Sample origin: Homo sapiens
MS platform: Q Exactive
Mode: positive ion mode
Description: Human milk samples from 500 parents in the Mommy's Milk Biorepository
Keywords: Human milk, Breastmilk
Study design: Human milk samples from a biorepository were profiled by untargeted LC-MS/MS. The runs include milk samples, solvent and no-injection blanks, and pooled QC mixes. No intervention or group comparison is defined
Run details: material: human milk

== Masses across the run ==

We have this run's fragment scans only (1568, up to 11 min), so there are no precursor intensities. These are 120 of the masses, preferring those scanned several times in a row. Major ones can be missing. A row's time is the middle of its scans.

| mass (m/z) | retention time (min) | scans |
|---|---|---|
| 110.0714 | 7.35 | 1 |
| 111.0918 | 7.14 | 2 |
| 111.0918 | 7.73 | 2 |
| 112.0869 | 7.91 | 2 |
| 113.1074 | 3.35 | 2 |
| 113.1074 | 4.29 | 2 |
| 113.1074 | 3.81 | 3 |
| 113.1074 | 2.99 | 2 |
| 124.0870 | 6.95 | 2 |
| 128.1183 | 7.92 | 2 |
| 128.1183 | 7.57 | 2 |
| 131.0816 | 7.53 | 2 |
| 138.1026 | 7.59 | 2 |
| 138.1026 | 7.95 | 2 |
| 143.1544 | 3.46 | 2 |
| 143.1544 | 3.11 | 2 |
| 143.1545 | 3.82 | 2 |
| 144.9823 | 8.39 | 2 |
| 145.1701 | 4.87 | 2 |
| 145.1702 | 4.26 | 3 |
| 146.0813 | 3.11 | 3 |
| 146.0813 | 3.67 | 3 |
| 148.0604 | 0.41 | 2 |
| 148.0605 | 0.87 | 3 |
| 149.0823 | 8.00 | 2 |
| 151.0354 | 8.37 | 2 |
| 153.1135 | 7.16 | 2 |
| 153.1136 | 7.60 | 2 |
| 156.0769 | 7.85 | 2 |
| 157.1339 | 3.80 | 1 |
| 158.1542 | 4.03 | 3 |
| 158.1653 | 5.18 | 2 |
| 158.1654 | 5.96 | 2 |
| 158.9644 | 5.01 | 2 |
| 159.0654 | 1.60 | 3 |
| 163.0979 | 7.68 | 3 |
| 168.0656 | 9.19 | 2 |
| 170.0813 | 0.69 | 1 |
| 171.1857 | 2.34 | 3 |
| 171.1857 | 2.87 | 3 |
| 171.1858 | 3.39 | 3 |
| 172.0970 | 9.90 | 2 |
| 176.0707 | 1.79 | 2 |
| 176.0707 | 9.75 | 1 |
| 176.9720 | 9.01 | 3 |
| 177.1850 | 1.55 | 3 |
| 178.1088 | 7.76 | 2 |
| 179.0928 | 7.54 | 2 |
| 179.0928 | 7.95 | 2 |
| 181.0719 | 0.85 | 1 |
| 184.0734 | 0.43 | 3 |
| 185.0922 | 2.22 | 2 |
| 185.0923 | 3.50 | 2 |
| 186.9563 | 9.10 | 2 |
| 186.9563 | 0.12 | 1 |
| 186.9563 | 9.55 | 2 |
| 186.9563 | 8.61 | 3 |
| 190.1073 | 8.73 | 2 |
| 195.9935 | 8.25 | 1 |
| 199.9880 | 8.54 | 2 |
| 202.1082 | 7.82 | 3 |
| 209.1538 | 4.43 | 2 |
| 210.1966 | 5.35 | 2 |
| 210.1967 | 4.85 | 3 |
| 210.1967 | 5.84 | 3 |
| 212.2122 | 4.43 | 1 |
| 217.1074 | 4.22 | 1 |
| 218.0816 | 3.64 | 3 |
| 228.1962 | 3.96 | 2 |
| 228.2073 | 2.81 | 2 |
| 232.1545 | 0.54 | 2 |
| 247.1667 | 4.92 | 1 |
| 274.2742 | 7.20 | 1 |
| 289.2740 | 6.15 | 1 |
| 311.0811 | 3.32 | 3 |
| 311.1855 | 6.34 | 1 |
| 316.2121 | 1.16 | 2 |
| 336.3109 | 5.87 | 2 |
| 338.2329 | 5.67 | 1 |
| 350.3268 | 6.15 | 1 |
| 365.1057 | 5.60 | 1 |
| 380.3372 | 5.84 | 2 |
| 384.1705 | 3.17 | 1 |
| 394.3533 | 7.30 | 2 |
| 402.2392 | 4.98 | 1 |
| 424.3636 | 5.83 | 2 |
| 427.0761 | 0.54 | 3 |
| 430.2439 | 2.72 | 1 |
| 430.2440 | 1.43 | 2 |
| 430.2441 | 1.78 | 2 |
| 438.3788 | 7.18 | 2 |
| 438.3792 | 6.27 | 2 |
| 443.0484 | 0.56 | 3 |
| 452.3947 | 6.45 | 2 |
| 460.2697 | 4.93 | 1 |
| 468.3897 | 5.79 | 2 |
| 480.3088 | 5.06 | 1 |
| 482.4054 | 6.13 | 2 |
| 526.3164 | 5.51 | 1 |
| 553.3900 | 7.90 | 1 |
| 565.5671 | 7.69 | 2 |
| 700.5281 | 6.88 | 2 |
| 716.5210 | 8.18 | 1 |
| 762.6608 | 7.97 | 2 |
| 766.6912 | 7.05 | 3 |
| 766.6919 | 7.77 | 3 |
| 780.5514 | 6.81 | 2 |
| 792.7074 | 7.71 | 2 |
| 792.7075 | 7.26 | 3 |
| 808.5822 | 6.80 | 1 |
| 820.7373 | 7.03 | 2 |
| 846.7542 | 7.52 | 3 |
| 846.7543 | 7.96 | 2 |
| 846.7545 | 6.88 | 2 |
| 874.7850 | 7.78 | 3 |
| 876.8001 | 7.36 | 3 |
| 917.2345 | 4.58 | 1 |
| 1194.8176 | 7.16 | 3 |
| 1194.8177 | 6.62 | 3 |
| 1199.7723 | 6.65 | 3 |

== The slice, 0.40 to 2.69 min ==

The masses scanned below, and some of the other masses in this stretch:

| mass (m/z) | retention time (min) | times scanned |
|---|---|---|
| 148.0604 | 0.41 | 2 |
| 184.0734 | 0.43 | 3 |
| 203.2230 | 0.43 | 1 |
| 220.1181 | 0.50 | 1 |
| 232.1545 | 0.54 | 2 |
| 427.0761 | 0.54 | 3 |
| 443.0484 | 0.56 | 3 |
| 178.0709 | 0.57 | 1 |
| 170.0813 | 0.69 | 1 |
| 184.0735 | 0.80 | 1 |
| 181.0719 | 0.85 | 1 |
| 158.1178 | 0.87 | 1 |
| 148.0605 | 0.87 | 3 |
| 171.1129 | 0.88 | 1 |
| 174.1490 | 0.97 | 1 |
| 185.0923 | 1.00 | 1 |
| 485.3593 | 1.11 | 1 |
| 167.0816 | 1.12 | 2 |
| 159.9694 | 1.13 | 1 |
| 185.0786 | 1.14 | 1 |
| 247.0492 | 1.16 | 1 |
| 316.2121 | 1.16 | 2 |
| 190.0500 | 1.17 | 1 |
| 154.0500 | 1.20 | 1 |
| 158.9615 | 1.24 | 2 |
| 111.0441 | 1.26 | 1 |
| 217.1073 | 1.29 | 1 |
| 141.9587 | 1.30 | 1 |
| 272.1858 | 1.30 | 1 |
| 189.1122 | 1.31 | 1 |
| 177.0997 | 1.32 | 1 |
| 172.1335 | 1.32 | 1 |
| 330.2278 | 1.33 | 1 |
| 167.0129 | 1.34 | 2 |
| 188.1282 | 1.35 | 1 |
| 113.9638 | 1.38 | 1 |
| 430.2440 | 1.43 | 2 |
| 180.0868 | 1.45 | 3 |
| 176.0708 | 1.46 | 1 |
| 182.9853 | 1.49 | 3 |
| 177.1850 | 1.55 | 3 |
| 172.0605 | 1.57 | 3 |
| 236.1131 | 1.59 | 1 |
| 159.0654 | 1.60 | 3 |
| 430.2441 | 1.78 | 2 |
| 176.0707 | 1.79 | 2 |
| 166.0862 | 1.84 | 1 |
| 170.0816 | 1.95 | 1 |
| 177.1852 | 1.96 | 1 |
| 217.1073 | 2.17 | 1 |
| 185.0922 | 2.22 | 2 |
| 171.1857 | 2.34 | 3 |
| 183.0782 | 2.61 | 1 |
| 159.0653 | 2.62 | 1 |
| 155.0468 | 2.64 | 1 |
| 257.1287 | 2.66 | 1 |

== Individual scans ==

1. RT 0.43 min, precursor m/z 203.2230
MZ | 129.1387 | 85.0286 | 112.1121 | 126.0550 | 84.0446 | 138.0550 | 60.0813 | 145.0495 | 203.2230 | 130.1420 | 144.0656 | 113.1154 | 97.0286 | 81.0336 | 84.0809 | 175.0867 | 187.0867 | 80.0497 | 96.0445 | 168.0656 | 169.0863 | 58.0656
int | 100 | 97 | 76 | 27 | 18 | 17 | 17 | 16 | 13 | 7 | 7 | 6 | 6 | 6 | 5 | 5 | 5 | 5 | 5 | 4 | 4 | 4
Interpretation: Tentatively Spermine, NCCCNCCCCNCCCN (C10H26N4, [M+H]+). Some main peaks are unassigned, so the spectrum may be mixed.

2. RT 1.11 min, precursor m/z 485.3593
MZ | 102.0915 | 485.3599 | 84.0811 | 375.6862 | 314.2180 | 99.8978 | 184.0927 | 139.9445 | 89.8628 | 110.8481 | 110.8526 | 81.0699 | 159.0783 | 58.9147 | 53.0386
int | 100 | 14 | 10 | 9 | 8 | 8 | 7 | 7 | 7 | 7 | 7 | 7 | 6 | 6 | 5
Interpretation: Ion formula probably C26H49N2O6+.
Possible structures for C26H48N2O6 [M+H]+ (probability): CC1(C)CC(OC(=O)CCC(=O)OC2CC(C)(C)N(CCO)C(C)(C)C2)CC(C)(C)N1CCO, p=17%; CC(O)N1C(C)(C)CC(OC(=O)CCC(=O)OC2CC(C)(C)N(C(C)O)C(C)(C)C2)CC1(C)C, p=16%; CCON1C(C)(C)CC(OC(=O)CCC(=O)OC2CC(C)(C)N(OCC)C(C)(C)C2)CC1(C)C, p=12%; CCCCCCCCCCCC(=O)NCCCCC(NC(=O)CCCCCCC(=O)O)C(=O)O, p=4%; CC(O)N1C(C)(C)CC(C(CC(=O)O)(C(=O)O)C2CC(C)(C)N(C(C)O)C(C)(C)C2)CC1(C)C, p=3%; something else, p=48%
Peak formulas, by exact mass: 53.0386 C4H5+; 81.0699 C6H9+; 84.0811 C5H10N+; 102.0915 C5H12NO+; 485.3599 precursor

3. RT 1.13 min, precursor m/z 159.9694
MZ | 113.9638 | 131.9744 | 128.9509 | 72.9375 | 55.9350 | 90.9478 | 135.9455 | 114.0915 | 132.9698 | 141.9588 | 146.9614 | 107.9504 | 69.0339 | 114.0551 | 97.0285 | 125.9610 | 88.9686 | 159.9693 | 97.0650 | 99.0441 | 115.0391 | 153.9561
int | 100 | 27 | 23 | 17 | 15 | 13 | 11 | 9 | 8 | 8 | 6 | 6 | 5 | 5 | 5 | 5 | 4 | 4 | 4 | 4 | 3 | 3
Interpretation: Reads as inorganic or metal-containing ion.

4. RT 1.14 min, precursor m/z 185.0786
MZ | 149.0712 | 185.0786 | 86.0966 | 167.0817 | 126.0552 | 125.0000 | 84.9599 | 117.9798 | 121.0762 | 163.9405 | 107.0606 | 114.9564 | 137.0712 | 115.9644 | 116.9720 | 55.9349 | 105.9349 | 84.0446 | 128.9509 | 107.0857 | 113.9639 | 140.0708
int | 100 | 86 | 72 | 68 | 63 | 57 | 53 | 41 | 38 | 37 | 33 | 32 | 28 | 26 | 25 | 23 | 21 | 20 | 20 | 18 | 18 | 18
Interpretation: By mass alone: 140.0708 C7H10NO2+, 137.0712 C7H9N2O+, 126.0552 C6H8NO2+, 121.0762 C7H9N2+, 107.0606 C6H7N2+. No formula scored well. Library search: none.

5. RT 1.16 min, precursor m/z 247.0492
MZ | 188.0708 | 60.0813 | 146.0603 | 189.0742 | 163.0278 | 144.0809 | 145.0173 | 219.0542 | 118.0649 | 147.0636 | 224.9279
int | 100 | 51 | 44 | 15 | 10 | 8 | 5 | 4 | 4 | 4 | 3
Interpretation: Reads as metal adduct ion. This scan alone may not settle the call.

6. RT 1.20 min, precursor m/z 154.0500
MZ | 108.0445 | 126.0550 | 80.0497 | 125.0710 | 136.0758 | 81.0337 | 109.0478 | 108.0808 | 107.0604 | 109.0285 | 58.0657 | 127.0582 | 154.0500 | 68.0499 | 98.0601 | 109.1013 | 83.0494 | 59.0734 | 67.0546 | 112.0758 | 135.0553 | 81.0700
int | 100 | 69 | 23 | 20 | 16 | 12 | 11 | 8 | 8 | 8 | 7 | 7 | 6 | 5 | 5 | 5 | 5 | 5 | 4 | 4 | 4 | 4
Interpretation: Likely formula C7H7NO3 ([M+H]+, ion C7H8NO3+).
Peak formulas, by exact mass: 67.0546 C5H7+ (C2HNO3 lost); 68.0499 C4H6N+ (C3H2O3 lost); 80.0497 C5H6N+ (C2H2O3 lost); 81.0337 C5H5O+ (C2H3NO2 lost); 83.0494 C5H7O+ (C2HNO2 lost); 98.0601 C5H8NO+ (C2O2 lost); 108.0445 C6H6NO+ (CH2O2 lost); 109.0285 C6H5O2+ (CH3NO lost); 126.0550 C6H8NO2+ (CO lost); 154.0500 precursor

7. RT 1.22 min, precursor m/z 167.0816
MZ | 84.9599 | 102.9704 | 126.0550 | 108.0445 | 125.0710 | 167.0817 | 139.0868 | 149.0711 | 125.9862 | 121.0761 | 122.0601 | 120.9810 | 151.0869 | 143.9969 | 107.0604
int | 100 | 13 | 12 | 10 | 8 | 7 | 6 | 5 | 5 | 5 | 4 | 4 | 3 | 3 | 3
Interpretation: Likely formula C8H10N2O2 ([M+H]+, ion C8H11N2O2+). Some main peaks are unassigned, so the spectrum may be mixed.

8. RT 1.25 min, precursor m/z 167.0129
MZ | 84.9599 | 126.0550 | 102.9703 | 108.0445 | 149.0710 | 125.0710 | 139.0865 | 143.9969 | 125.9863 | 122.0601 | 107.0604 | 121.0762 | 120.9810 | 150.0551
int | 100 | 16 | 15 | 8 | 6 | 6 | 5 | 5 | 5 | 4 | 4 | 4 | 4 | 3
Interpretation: Likely calcium adduct ion: CaC5H7N2O2+.

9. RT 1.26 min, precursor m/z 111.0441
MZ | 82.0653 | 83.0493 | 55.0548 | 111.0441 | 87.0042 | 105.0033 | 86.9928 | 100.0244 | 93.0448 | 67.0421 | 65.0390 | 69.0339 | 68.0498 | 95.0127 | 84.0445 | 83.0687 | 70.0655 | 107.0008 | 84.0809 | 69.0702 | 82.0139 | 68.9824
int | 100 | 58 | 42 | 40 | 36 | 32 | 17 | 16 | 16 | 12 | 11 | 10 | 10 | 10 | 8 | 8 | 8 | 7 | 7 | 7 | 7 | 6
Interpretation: Likely formula C6H6O2 ([M+H]+, ion C6H7O2+).

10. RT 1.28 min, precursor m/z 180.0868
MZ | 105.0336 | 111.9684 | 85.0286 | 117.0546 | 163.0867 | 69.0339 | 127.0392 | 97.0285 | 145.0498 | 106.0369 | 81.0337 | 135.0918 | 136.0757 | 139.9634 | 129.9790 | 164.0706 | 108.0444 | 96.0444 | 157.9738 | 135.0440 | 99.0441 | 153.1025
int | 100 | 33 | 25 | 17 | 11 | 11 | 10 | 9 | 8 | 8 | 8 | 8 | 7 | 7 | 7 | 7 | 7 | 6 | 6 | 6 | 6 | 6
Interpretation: Likely formula C6H10O5 ([M+NH4]+, ion C6H14NO5+). Some main peaks are unassigned, so the spectrum may be mixed.

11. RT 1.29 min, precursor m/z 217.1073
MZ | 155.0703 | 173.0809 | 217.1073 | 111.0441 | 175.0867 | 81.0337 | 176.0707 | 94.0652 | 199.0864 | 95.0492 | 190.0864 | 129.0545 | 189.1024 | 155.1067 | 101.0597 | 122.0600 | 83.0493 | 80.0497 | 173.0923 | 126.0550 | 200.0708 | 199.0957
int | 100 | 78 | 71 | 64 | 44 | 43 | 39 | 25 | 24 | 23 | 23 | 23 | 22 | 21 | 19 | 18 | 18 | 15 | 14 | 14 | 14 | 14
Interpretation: Ion formula probably C10H17O5+.
Possible structures for C10H16O5 [M+H]+ (probability): Lactone G (AA-DEG), O=C1CCCCC(=O)OCCOCCO1, p=20%; something else, p=80%
Peak formulas, by exact mass: 81.0337 C5H5O+; 83.0493 C5H7O+; 95.0492 C6H7O+; 101.0597 C5H9O2+; 111.0441 C6H7O2+; 129.0545 C6H9O3+ (C4H8O2 lost); 155.0703 C8H11O3+ (C2H6O2 lost); 155.1067 C9H15O2+ (CH2O3 lost); 173.0809 C8H13O4+ (C2H4O lost); 199.0957 C10H15O4+ (H2O lost); 217.1073 precursor

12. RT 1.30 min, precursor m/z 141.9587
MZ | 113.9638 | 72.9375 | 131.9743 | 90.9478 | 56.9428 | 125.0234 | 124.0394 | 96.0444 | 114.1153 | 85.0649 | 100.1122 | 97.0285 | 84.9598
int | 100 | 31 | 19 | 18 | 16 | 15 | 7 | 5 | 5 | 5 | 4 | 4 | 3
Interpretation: Reads as inorganic or metal-containing ion.

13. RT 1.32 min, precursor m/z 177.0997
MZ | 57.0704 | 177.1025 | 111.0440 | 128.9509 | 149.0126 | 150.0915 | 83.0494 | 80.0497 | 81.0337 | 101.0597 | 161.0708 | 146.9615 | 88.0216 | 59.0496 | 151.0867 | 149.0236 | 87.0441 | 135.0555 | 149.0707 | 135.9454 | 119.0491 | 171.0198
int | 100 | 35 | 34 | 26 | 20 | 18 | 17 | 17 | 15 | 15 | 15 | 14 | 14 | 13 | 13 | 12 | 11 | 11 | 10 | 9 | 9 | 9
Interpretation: Ion formula probably C8H14N2NaO+. This ion alone may not settle the call.

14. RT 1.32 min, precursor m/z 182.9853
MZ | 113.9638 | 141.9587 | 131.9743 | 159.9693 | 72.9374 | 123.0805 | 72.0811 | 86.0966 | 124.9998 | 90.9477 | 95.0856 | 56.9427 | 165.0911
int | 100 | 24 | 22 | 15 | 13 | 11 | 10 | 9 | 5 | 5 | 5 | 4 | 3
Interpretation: Reads as inorganic or metal-containing ion.

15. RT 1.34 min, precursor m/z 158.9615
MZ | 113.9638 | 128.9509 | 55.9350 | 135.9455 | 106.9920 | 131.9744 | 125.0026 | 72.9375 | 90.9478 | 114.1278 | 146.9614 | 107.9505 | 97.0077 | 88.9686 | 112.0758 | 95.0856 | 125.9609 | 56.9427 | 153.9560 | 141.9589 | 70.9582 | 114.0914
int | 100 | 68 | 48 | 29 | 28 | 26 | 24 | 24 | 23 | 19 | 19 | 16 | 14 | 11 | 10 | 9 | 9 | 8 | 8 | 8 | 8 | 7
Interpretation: Reads as salt cluster ion.

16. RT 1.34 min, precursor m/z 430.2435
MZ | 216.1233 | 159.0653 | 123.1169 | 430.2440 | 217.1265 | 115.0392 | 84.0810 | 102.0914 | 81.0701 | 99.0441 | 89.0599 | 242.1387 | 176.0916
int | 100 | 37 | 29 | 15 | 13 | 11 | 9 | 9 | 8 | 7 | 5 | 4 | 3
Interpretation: [M+H]+ of C21H35NO8, probably COC(=O)CCC(=O)OCCN1C(C)(C)CC(OC(=O)CCC(=O)OC)CC1(C)C. Likely class: Carboxylic acids and derivatives.
Possible structures for C21H35NO8 [M+H]+ (probability): COC(=O)CCC(=O)OCCN1C(C)(C)CC(OC(=O)CCC(=O)OC)CC1(C)C, p=78%; something else, p=22%
Peak formulas, by exact mass: 81.0701 C6H9+; 84.0810 C5H10N+ tetrahydropyridinium (piperidine type); 89.0599 C4H9O2+; 99.0441 C5H7O2+; 102.0914 C5H12NO+; 115.0392 C5H7O3+; 123.1169 C9H15+; 159.0653 C7H11O4+; 216.1233 C10H18NO4+; 242.1387 C12H20NO4+; 430.2440 precursor

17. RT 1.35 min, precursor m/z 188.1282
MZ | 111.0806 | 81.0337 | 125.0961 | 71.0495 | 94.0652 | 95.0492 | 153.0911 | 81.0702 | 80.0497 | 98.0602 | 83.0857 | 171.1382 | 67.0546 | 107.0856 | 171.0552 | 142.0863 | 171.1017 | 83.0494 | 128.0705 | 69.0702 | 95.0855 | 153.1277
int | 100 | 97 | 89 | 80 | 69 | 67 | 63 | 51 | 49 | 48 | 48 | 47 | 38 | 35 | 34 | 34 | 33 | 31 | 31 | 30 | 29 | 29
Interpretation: Composition C9H18NO3+; not identified further. This scan alone may not settle the call.
Peak formulas, by exact mass: 67.0546 C5H7+; 69.0702 C5H9+; 71.0495 C4H7O+; 81.0337 C5H5O+; 81.0702 C6H9+; 83.0494 C5H7O+; 83.0857 C6H11+; 95.0492 C6H7O+; 95.0855 C7H11+ (C2H7NO3 lost); 107.0856 C8H11+; 111.0806 C7H11O+ (C2H7NO2 lost); 125.0961 C8H13O+ (CH5NO2 lost); 153.0911 C9H13O2+ (H2O + NH3 lost); 171.1017 C9H15O3+ (NH3 lost)

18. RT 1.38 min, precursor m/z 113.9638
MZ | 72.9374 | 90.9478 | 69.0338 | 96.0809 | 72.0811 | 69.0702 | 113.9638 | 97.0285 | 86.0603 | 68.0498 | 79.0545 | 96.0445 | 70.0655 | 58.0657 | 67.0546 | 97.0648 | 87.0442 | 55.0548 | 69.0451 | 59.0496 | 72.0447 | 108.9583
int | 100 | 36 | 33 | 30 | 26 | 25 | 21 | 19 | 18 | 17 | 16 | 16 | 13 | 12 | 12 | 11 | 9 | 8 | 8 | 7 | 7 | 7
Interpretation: Likely iron adduct ion: FeC2H4NO+. This scan alone may not settle the call.

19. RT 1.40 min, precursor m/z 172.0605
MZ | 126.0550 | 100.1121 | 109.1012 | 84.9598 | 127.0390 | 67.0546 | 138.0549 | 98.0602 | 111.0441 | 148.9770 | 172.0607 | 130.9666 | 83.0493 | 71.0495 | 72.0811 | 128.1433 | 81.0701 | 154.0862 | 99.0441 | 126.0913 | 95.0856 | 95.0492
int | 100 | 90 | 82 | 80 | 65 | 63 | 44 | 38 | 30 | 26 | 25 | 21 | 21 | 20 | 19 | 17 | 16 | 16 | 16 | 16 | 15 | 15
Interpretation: Composition C7H10NO4+; not identified further. This scan alone may not settle the call.

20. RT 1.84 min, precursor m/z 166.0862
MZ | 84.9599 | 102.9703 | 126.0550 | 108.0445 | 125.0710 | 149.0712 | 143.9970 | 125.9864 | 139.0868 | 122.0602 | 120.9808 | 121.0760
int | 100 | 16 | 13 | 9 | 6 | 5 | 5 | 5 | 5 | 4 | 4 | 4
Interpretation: Ion formula probably C9H12NO2+. May be an in-source fragment. Some main peaks are unassigned, so the spectrum may be mixed.

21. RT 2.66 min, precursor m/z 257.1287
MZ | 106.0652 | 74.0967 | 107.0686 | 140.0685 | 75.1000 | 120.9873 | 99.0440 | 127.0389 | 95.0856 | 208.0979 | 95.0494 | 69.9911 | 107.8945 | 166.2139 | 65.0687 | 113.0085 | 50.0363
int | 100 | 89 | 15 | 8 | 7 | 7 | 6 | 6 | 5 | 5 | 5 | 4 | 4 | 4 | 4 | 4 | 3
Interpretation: Tentative formulas, best first: C15H17N2O2+ 0.77. The first would be C15H16N2O2 as [M+H]+. Under C15H17N2O2+: peaks explained: 106.0652 C7H8N+, 99.0440 C5H7O2+, 95.0856 C7H11+, 95.0494 C6H7O+. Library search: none.

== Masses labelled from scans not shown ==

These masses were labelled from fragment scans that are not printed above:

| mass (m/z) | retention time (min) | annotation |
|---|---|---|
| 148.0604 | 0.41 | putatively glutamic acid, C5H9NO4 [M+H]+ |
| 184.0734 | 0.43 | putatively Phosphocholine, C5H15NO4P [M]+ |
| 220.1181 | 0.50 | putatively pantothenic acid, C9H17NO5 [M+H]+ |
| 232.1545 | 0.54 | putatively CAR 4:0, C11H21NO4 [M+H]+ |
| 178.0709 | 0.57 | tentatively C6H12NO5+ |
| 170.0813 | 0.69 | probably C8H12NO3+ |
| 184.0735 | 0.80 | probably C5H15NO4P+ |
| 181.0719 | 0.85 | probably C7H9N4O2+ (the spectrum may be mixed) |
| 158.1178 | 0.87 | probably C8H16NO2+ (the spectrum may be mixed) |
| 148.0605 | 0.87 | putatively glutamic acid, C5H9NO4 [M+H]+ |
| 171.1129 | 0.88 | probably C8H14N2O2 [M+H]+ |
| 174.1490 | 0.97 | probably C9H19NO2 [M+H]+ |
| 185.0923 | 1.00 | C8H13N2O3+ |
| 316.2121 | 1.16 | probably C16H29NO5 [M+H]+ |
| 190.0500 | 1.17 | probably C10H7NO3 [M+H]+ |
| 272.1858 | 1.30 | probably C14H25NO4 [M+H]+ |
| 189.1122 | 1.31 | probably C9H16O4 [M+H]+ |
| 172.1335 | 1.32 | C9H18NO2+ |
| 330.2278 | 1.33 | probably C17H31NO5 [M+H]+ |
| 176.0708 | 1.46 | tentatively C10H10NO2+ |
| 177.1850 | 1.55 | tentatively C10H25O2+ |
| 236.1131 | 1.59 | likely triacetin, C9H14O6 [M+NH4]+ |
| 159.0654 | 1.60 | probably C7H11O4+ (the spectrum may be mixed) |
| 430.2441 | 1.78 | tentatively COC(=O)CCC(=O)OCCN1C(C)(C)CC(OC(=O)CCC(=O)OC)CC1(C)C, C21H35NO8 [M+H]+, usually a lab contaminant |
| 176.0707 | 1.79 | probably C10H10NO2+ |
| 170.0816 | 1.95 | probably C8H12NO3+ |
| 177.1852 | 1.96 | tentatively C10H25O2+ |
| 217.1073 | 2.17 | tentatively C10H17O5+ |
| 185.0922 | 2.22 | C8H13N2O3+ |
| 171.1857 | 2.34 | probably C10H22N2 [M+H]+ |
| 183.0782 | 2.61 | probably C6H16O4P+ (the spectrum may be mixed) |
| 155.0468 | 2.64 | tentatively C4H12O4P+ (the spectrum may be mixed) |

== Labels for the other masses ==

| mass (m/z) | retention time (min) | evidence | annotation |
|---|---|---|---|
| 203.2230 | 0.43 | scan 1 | tentatively Spermine, C10H26N4 [M+H]+ (the spectrum may be mixed) |
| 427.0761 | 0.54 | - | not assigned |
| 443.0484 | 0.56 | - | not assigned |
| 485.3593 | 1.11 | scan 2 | tentatively C26H49N2O6+ |
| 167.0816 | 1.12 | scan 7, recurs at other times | probably C8H10N2O2 [M+H]+ (the spectrum may be mixed) (perhaps background, or a peak's tail) |
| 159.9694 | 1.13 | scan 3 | probably an inorganic or metal-containing ion |
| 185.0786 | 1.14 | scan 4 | not assigned |
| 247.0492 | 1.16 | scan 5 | probably a metal adduct ion |
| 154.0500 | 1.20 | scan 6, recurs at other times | probably C7H7NO3 [M+H]+ (perhaps background, or a peak's tail) |
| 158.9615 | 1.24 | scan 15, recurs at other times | probably a salt cluster ion (perhaps background, or a peak's tail) |
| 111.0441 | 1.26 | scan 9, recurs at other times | probably C6H6O2 [M+H]+ (perhaps background, or a peak's tail) |
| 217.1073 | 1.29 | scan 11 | tentatively C10H17O5+ |
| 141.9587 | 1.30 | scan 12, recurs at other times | probably an inorganic or metal-containing ion (perhaps background, or a peak's tail) |
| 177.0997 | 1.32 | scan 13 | tentatively C8H14N2NaO+ |
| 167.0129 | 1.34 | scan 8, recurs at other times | probably a calcium adduct ion (perhaps background, or a peak's tail) |
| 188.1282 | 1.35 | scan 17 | probably C9H18NO3+ |
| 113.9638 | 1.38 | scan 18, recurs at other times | probably an iron adduct ion (perhaps background, or a peak's tail) |
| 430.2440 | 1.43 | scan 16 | likely COC(=O)CCC(=O)OCCN1C(C)(C)CC(OC(=O)CCC(=O)OC)CC1(C)C, C21H35NO8 [M+H]+, usually a lab contaminant |
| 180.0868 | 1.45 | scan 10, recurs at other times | probably C6H10O5 [M+NH4]+ (the spectrum may be mixed) (perhaps background, or a peak's tail) |
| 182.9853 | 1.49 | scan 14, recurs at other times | probably an inorganic or metal-containing ion (perhaps background, or a peak's tail) |
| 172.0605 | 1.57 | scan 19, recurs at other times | probably C7H10NO4+ (perhaps background, or a peak's tail) |
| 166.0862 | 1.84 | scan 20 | tentatively C9H12NO2+ (the spectrum may be mixed) |
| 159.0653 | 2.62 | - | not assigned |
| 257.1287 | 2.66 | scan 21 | not assigned |